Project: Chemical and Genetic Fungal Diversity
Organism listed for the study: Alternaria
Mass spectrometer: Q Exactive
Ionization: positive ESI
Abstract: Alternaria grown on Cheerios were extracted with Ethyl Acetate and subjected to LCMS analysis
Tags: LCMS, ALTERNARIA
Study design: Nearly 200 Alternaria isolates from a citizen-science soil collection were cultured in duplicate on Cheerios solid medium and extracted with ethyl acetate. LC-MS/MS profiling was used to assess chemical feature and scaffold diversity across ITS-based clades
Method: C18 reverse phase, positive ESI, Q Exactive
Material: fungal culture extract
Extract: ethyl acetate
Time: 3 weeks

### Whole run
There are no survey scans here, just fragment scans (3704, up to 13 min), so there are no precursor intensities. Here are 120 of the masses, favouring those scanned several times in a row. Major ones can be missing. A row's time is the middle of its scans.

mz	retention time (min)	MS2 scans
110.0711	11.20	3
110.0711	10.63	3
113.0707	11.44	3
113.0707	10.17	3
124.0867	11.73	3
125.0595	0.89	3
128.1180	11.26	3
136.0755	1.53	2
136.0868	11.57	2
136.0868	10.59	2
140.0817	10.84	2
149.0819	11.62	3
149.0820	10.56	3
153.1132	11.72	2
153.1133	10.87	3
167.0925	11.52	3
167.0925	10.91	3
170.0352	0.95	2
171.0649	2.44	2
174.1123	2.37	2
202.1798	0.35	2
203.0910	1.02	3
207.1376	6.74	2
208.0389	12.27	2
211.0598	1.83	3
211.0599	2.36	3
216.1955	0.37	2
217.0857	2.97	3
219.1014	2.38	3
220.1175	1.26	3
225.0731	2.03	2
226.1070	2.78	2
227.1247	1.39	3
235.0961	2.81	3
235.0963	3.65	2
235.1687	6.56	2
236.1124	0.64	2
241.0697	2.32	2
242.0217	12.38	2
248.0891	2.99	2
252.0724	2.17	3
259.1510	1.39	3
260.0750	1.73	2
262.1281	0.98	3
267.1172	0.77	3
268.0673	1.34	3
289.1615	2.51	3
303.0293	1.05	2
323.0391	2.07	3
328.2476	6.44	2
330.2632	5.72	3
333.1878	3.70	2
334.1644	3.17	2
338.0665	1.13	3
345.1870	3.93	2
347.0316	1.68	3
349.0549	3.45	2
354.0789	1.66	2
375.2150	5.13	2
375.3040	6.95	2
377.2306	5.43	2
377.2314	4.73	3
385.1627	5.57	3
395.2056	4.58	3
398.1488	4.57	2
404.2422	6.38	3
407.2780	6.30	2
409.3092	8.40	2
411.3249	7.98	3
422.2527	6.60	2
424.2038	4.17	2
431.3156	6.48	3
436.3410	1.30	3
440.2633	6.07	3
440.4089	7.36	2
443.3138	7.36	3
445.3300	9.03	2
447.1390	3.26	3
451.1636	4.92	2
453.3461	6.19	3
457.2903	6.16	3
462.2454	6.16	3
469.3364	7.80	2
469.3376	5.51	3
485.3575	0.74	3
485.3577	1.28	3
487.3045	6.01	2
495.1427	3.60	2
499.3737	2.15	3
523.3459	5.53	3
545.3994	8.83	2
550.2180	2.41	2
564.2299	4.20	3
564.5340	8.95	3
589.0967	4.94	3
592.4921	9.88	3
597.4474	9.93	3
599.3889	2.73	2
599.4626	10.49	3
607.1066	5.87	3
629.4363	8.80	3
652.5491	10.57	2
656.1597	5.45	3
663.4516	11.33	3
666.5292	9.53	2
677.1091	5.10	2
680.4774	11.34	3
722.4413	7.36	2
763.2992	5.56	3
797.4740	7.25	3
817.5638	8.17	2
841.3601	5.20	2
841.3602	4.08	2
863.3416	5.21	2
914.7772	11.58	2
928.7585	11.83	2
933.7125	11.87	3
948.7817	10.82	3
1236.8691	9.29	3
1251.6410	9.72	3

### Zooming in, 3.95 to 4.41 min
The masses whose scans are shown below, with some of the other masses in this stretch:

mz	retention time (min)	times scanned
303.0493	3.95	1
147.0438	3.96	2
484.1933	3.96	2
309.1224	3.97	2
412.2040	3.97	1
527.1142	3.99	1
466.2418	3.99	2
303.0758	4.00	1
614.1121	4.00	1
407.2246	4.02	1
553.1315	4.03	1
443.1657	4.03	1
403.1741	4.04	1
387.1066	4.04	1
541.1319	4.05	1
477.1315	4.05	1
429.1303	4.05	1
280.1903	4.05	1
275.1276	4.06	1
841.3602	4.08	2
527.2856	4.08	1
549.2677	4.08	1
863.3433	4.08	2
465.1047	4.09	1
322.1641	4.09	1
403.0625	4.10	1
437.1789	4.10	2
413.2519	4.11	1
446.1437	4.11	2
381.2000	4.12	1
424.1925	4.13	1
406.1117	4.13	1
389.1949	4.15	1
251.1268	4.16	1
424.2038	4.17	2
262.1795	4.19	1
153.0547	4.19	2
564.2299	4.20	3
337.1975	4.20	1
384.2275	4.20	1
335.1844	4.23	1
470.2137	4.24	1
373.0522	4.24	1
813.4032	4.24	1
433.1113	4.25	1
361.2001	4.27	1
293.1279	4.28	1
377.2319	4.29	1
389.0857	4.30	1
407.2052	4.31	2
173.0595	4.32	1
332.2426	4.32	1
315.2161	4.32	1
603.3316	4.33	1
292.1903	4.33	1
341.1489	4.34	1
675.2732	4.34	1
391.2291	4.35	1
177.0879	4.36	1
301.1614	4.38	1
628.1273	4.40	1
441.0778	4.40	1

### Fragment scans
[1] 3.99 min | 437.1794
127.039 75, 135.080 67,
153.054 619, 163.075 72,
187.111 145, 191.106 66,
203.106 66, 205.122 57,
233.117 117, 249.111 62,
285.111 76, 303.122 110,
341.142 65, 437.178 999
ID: C22H29O9+; most likely C22H28O9 as [M+H]+. No structure assigned.
Annotated peaks: 127.039 C6H7O3+; 135.080 C9H11O+; 153.054 C8H9O3+; 163.075 C10H11O2+; 187.111 C13H15O+; 191.106 C12H15O2+; 203.106 C13H15O2+; 205.122 C13H17O2+; 233.117 C14H17O3+; 249.111 C14H17O4+; 285.111 C17H17O4+; 303.122 C17H19O5+; 437.178 C22H29O9+ (precursor)
Candidates for C22H28O9 [M+H]+, with the chance of each: Aspertetranone D, Cc1oc(=O)c2c(c1C)OC1(C)C(C2O)C(C)C2(O)CC(=O)C(C)(C)C(=O)C2(O)C1O: 0.16; something else: 0.84

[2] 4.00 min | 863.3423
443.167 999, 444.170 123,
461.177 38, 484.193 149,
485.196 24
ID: C44H56NaO16+; most likely C22H28O8 as [2M+Na]+. No structure assigned. Another ion of the same compound would help confirm this.
Annotated peaks: 443.167 C22H28NaO8+; 484.193 C23H32O11+•

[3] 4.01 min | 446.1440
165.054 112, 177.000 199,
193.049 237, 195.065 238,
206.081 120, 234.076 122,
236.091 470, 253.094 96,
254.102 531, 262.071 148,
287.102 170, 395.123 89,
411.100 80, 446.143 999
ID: The ion is C22H24NO9+.
Annotated peaks: 165.054 C9H9O3+; 193.049 C10H9O4+; 195.065 C10H11O4+; 206.081 C11H12NO3+; 234.076 C12H12NO4+; 236.091 C12H14NO4+; 253.094 C12H15NO5+•; 254.102 C12H16NO5+; 262.071 C13H12NO5+; 446.143 C22H24NO9+ (precursor)

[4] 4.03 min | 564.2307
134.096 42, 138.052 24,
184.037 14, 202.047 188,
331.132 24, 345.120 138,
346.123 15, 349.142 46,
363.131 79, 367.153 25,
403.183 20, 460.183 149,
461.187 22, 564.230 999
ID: C28H35N3NaO8+; most likely C28H35N3O8 as [M+Na]+. No structure assigned.
Annotated peaks: 134.096 C9H12N+; 138.052 C5H9NNaO2+; 184.037 C9H7NNaO2+; 202.047 C9H9NNaO3+; 331.132 C22H19O3+; 345.120 C19H18N2NaO3+; 349.142 C22H21O4+; 363.131 C19H20N2NaO4+; 367.153 C22H23O5+; 403.183 C19H28N2NaO6+; 460.183 C24H27N3NaO5+; 564.230 C28H35N3NaO8+ (precursor)

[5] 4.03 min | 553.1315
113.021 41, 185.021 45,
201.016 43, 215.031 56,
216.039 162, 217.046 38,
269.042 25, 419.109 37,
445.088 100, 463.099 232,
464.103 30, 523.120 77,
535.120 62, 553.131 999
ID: Best ion formula, uncertain: C26H26NaO12+.
Annotated peaks: 113.021 C3H6NaO3+; 185.021 C9H6NaO3+; 201.016 C9H6NaO4+; 215.031 C10H8NaO4+; 216.039 C10H9NaO4+•; 217.046 C10H10NaO4+; 269.042 C13H10NaO5+; 419.109 C22H20NaO7+; 445.088 C23H18NaO8+; 463.099 C23H20NaO9+; 523.120 C25H24NaO11+; 535.120 C26H24NaO11+; 553.131 C26H26NaO12+ (precursor)

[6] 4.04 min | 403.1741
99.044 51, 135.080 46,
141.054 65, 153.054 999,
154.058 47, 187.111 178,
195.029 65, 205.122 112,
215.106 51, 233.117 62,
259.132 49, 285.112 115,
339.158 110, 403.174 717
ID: Comes out with scan 2, and together they fit one molecule, C22H28O8, as [2M+Na]+ there and [M+H-H2O]+ here. That would make the ion C22H27O7+.
Annotated peaks: 99.044 C5H7O2+; 135.080 C9H11O+; 141.054 C7H9O3+; 153.054 C8H9O3+; 187.111 C13H15O+; 195.029 C9H7O5+; 205.122 C13H17O2+; 215.106 C14H15O2+; 233.117 C14H17O3+; 259.132 C16H19O3+; 285.112 C17H17O4+; 339.158 C21H23O4+; 403.174 C22H27O7+ (precursor)

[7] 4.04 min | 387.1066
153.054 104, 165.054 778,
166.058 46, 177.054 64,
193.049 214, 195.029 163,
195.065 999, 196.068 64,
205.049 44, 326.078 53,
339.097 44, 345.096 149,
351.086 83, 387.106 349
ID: C20H19O8+; most likely C20H18O8 as [M+H]+. No structure assigned.
Annotated peaks: 153.054 C8H9O3+; 165.054 C9H9O3+; 177.054 C10H9O3+; 193.049 C10H9O4+; 195.029 C9H7O5+; 195.065 C10H11O4+; 205.049 C11H9O4+; 345.096 C18H17O7+; 351.086 C20H15O6+; 387.106 C20H19O8+ (precursor)

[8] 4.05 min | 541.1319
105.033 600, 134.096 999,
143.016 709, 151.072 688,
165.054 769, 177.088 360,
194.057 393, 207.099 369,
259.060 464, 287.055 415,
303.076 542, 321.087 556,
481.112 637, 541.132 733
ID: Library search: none. No confident formula. Precursor loses C2H4O2 to 481.112. Low-mass fragments fit 134.096 C9H12N+.

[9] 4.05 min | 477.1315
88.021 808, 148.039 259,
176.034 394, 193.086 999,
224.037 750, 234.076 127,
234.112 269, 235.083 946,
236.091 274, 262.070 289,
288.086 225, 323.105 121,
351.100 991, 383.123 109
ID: Likely calcium adduct ion: CaC18H30N2O8Cl+.

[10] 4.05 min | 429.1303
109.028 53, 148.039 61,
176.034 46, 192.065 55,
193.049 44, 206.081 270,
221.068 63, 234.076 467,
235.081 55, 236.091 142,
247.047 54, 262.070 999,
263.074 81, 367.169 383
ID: C21H21N2O8+; most likely C21H20N2O8 as [M+H]+. No structure assigned. Likely class: Coumarins and derivatives.
Annotated peaks: 109.028 C6H5O2+; 148.039 C8H6NO2+; 176.034 C9H6NO3+; 192.065 C10H10NO3+; 193.049 C10H9O4+; 206.081 C11H12NO3+; 234.076 C12H12NO4+; 236.091 C12H14NO4+; 262.070 C13H12NO5+
Candidates, with the chance of each: COc1ccc2cc(N(C)C(=O)C3=NOC4C5OC5C=CC4(O)C3)c(=O)oc2c1OC as [M+H]+: 0.18; Trichodermamide C, COc1ccc2cc(N(C)C(=O)C3=NOC4C(O)C=CC(O)C4(O)C3)c(=O)oc2c1OC as [M+H-H2O]+: 0.05; COc1ccc2cc(N(C)C(=O)C3=NOC4C=CC5OC5C4(O)C3)c(=O)oc2c1OC as [M+H]+: 0.03; something else: 0.74

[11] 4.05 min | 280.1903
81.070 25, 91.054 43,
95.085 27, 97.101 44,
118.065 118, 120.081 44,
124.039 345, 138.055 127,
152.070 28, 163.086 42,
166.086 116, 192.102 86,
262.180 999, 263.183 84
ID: C16H26NO3+; most likely C16H25NO3 as [M+H]+. No structure assigned.
Annotated peaks: 91.054 C7H7+; 97.101 C7H13+; 118.065 C8H8N+; 120.081 C8H10N+; 124.039 C6H6NO2+; 138.055 C7H8NO2+; 166.086 C9H12NO2+; 192.102 C11H14NO2+; 262.180 C16H24NO2+
Candidates for C16H25NO3 [M+H]+, with the chance of each: deoxyakanthomycin, CC1CC(C)C(c2c(O)ccnc2O)C(C)C(C)(O)C1: 0.48; something else: 0.52

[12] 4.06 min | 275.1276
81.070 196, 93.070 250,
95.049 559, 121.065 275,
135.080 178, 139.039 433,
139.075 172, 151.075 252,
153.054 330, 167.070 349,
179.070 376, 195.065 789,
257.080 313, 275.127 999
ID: The ion is C16H19O4+.
Annotated peaks: 81.070 C6H9+; 93.070 C7H9+; 95.049 C6H7O+; 121.065 C8H9O+; 135.080 C9H11O+; 139.039 C7H7O3+; 139.075 C8H11O2+; 151.075 C9H11O2+; 153.054 C8H9O3+; 167.070 C9H11O3+; 179.070 C10H11O3+; 195.065 C10H11O4+; 275.127 C16H19O4+ (precursor)

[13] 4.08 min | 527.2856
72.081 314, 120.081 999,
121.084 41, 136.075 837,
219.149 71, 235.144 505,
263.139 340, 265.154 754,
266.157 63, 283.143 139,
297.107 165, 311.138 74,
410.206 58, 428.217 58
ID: C28H39N4O6+; most likely C28H38N4O6 as [M+H]+. No structure assigned. Likely class: Polypeptides.
Annotated peaks: 72.081 C4H10N+; 120.081 C8H10N+; 136.075 C8H10NO+; 219.149 C13H19N2O+; 235.144 C13H19N2O2+; 263.139 C14H19N2O3+; 265.154 C14H21N2O3+; 283.143 C17H19N2O2+; 297.107 C13H17N2O6+; 311.138 C18H19N2O3+; 410.206 C23H28N3O4+; 428.217 C23H30N3O5+
Candidates for C28H38N4O6 [M+H]+, with the chance of each: CC(C)C(N)C(=O)NC(Cc1ccc(O)cc1)C(=O)NC(Cc1ccccc1)C(=O)NC(C(=O)O)C(C)C (in silico): 0.19; something else: 0.81

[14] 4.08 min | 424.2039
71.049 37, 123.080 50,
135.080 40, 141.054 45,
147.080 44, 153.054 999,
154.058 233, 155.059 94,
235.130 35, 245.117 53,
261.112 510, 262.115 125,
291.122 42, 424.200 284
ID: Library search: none. No confident formula. Low-mass fragments fit 153.054 C8H9O3+, 123.080 C8H11O+.

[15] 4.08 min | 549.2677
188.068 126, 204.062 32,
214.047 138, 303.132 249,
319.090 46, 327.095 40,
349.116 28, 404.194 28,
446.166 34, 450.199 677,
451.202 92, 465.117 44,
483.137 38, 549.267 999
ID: Elutes with scan 13, and the two masses fit one molecule, C28H38N4O6, as [M+H]+ there and [M+Na]+ here. That would make the ion C28H38N4NaO6+.
Annotated peaks: 188.068 C9H11NNaO2+; 214.047 C10H9NNaO3+; 303.132 C14H20N2NaO4+; 319.090 C13H16N2NaO6+; 327.095 C15H16N2NaO5+; 349.116 C18H18N2NaO4+; 404.194 C22H27N3NaO3+; 450.199 C23H29N3NaO5+; 549.267 C28H38N4NaO6+ (precursor)

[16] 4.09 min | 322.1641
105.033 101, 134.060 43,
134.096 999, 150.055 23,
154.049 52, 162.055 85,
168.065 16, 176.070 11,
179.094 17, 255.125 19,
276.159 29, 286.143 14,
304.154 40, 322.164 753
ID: C17H24NO5+; most likely C17H23NO5 as [M+H]+. No structure assigned.
Annotated peaks: 105.033 C7H5O+; 134.060 C8H8NO+; 134.096 C9H12N+; 154.049 C7H8NO3+; 162.055 C9H8NO2+; 322.164 C17H24NO5+ (precursor)

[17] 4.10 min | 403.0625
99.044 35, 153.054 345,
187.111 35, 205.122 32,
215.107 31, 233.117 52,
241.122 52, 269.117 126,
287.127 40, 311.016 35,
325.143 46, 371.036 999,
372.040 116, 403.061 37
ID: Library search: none. No confident formula. Precursor loses CH4O to 371.036. Low-mass fragments fit 153.054 C8H9O3+.

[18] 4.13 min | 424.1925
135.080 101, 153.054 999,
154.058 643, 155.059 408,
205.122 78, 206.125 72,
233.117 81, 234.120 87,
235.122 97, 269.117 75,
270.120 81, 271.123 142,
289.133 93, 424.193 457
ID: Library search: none. No confident formula. Low-mass fragments fit 153.054 C8H9O3+, 135.080 C9H11O+.

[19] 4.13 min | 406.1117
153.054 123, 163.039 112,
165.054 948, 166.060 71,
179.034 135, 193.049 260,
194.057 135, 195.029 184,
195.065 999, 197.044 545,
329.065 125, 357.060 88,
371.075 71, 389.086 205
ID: Best ion formula, uncertain: C19H20NO9+.
Annotated peaks: 153.054 C8H9O3+; 163.039 C9H7O3+; 165.054 C9H9O3+; 179.034 C9H7O4+; 193.049 C10H9O4+; 194.057 C10H10O4+•; 195.029 C9H7O5+; 195.065 C10H11O4+; 197.044 C9H9O5+; 329.065 C17H13O7+; 357.060 C18H13O8+; 371.075 C19H15O8+; 389.086 C19H17O9+

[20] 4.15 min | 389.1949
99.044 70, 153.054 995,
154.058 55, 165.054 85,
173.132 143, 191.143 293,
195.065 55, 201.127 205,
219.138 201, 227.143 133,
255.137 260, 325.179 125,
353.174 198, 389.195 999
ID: The ion is C22H29O6+. Likely class: Naphthopyrans.
Annotated peaks: 99.044 C5H7O2+; 153.054 C8H9O3+; 165.054 C9H9O3+; 173.132 C13H17+; 191.143 C13H19O+; 195.065 C10H11O4+; 201.127 C14H17O+; 219.138 C14H19O2+; 227.143 C16H19O+; 255.137 C17H19O2+; 325.179 C21H25O3+; 353.174 C22H25O4+; 389.195 C22H29O6+ (precursor)

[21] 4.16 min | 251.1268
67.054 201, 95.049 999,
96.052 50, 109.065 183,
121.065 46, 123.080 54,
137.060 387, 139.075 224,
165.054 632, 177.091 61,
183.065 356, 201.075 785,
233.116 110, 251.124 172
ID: C14H19O4+; most likely C14H18O4 as [M+H]+. No structure assigned.
Annotated peaks: 67.054 C5H7+; 95.049 C6H7O+; 109.065 C7H9O+; 121.065 C8H9O+; 123.080 C8H11O+; 137.060 C8H9O2+; 139.075 C8H11O2+; 165.054 C9H9O3+; 177.091 C11H13O2+; 183.065 C9H11O4+; 233.116 C14H17O3+

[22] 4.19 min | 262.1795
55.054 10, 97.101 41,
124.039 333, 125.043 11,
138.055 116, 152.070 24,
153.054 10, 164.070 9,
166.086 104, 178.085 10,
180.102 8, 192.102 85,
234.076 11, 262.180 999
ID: C16H24NO2+; most likely C16H23NO2 as [M+H]+. No structure assigned.
Annotated peaks: 97.101 C7H13+; 124.039 C6H6NO2+; 138.055 C7H8NO2+; 152.070 C8H10NO2+; 166.086 C9H12NO2+; 192.102 C11H14NO2+; 262.180 C16H24NO2+ (precursor)
Candidates for C16H23NO2 [M+H]+, with the chance of each: C=CC1(C)CC(C)CC(C)C1c1c(O)cc[nH]c1=O: 0.17; deoxy-PF1140, CC1CC(C)C2c3c(ccnc3O)OC(C)C2(C)C1: 0.17; Hypocrellutin B, CC1CC(C)C2c3c(cc[nH]c3=O)OC(C)(C1)C2C: 0.05; CC=C(C)CC(C)CC(C)=Cc1c(O)cc[nH]c1=O: 0.05; something else: 0.56

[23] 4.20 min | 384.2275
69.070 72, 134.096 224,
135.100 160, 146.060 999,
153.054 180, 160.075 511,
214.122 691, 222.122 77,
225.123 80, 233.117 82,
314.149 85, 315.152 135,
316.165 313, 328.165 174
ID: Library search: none. Ranked ion formulas (unconfirmed): C22H30N3O3+ 0.76. The first would be C22H29N3O3 as [M+H]+. If C22H30N3O3+: fragments: 328.165 C18H22N3O3+, 316.165 C17H22N3O3+, 314.149 C17H20N3O3+, 233.117 C14H17O3+, 225.123 C11H17N2O3+, 222.122 C11H16N3O2+, 214.122 C14H16NO+, 160.075 C10H10NO+, 153.054 C8H9O3+, 146.060 C9H8NO+, 134.096 C9H12N+, 69.070 C5H9+. Precursor loses C4H8 to 328.165, C5H8 to 316.165.

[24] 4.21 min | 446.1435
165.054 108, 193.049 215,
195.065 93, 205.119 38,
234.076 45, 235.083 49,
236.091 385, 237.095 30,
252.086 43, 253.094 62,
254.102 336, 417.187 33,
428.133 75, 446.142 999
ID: The ion is C22H24NO9+.
Annotated peaks: 165.054 C9H9O3+; 193.049 C10H9O4+; 195.065 C10H11O4+; 234.076 C12H12NO4+; 235.083 C12H13NO4+•; 236.091 C12H14NO4+; 252.086 C12H14NO5+; 253.094 C12H15NO5+•; 254.102 C12H16NO5+; 428.133 C22H22NO8+; 446.142 C22H24NO9+ (precursor)

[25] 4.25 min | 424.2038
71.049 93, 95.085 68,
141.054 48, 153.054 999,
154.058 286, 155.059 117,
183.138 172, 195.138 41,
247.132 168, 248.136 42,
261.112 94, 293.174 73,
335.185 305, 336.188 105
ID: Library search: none. No confident formula. Low-mass fragments fit 153.054 C8H9O3+, 95.085 C7H11+, 71.049 C4H7O+.

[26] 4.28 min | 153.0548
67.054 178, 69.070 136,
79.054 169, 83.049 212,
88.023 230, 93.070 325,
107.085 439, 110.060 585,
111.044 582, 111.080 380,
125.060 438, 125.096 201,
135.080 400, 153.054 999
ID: The ion is C8H9O3+.
Annotated peaks: 67.054 C5H7+; 69.070 C5H9+; 79.054 C6H7+; 83.049 C5H7O+; 111.044 C6H7O2+; 125.060 C7H9O2+; 153.054 C8H9O3+ (precursor)

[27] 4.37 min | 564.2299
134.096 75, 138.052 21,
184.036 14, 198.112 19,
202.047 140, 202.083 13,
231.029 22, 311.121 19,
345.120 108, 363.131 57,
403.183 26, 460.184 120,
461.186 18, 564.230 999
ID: C28H35N3NaO8+; most likely C28H35N3O8 as [M+Na]+. No structure assigned.
Annotated peaks: 134.096 C9H12N+; 138.052 C5H9NNaO2+; 184.036 C9H7NNaO2+; 198.112 C10H16NO3+; 202.047 C9H9NNaO3+; 202.083 C10H13NNaO2+; 231.029 C12H7O5+; 311.121 C12H20N2NaO6+; 345.120 C19H18N2NaO3+; 363.131 C19H20N2NaO4+; 403.183 C19H28N2NaO6+; 460.184 C24H27N3NaO5+; 564.230 C28H35N3NaO8+ (precursor)

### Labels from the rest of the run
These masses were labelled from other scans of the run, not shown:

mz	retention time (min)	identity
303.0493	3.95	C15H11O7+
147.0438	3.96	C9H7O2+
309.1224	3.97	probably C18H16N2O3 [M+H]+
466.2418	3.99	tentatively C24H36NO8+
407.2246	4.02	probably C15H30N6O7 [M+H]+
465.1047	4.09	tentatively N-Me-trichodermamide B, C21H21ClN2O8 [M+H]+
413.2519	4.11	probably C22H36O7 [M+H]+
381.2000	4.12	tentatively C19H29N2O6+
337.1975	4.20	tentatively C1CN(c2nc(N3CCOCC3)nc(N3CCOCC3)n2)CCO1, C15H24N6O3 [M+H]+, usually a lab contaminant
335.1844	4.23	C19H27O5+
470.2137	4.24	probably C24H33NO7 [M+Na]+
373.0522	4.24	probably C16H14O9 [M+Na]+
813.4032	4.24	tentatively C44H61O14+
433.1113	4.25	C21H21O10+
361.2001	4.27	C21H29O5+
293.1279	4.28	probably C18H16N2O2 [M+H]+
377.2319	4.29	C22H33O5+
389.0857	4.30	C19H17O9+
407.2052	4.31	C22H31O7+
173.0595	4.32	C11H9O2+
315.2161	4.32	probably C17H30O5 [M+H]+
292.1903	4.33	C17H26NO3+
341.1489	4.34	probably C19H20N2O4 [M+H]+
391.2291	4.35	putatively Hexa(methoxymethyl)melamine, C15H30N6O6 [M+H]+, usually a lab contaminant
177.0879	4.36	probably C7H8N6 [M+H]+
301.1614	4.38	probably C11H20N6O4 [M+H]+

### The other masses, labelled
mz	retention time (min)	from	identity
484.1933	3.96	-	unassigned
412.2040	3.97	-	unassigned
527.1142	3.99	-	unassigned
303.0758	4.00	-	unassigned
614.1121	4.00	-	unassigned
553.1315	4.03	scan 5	tentatively C26H26NaO12+
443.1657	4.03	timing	probably [M+Na]+ of the molecule that gives 863.3433 (C22H28O8)
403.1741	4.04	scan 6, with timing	probably [M+H-H2O]+ of the molecule that gives 863.3433 (C22H28O8)
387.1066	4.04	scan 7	probably C20H18O8 [M+H]+
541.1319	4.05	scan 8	unassigned
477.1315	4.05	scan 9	probably a calcium adduct ion
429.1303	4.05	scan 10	probably C21H20N2O8 [M+H]+
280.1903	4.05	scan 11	probably C16H25NO3 [M+H]+
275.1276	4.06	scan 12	C16H19O4+
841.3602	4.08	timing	probably [2M+H]+ of the molecule that gives 863.3433 (C22H28O8)
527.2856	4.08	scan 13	probably C28H38N4O6 [M+H]+
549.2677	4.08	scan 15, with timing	probably [M+Na]+ of the molecule that gives 527.2856 (C28H38N4O6)
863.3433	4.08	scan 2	probably C22H28O8 [2M+Na]+
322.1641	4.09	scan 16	probably C17H23NO5 [M+H]+
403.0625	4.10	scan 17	unassigned
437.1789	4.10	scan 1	probably C22H28O9 [M+H]+
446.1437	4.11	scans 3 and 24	C22H24NO9+
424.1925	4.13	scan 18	unassigned
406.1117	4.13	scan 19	tentatively C19H20NO9+
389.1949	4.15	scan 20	C22H29O6+
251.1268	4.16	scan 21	probably C14H18O4 [M+H]+
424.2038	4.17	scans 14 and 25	unassigned
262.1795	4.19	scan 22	probably C16H23NO2 [M+H]+
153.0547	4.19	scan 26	C8H9O3+
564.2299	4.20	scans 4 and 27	probably C28H35N3O8 [M+Na]+
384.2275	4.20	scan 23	unassigned
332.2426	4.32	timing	probably [M+NH4]+ of the molecule that gives 315.2161 (C17H30O5)
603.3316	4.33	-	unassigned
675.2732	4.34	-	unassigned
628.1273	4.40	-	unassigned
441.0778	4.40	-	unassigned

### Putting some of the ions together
- At 4.08 min, 2 masses probably come from one molecule, C28H38N4O6: 527.2856 [M+H]+ and 549.2677 [M+Na]+.
- At 4.08 min, 4 masses probably come from one molecule, C22H28O8: 863.3433 [2M+Na]+, 443.1657 [M+Na]+, 403.1741 [M+H-H2O]+ and 841.3602 [2M+H]+.
- At 4.32 min, 2 masses probably come from one molecule, C17H30O5: 315.2161 [M+H]+ and 332.2426 [M+NH4]+.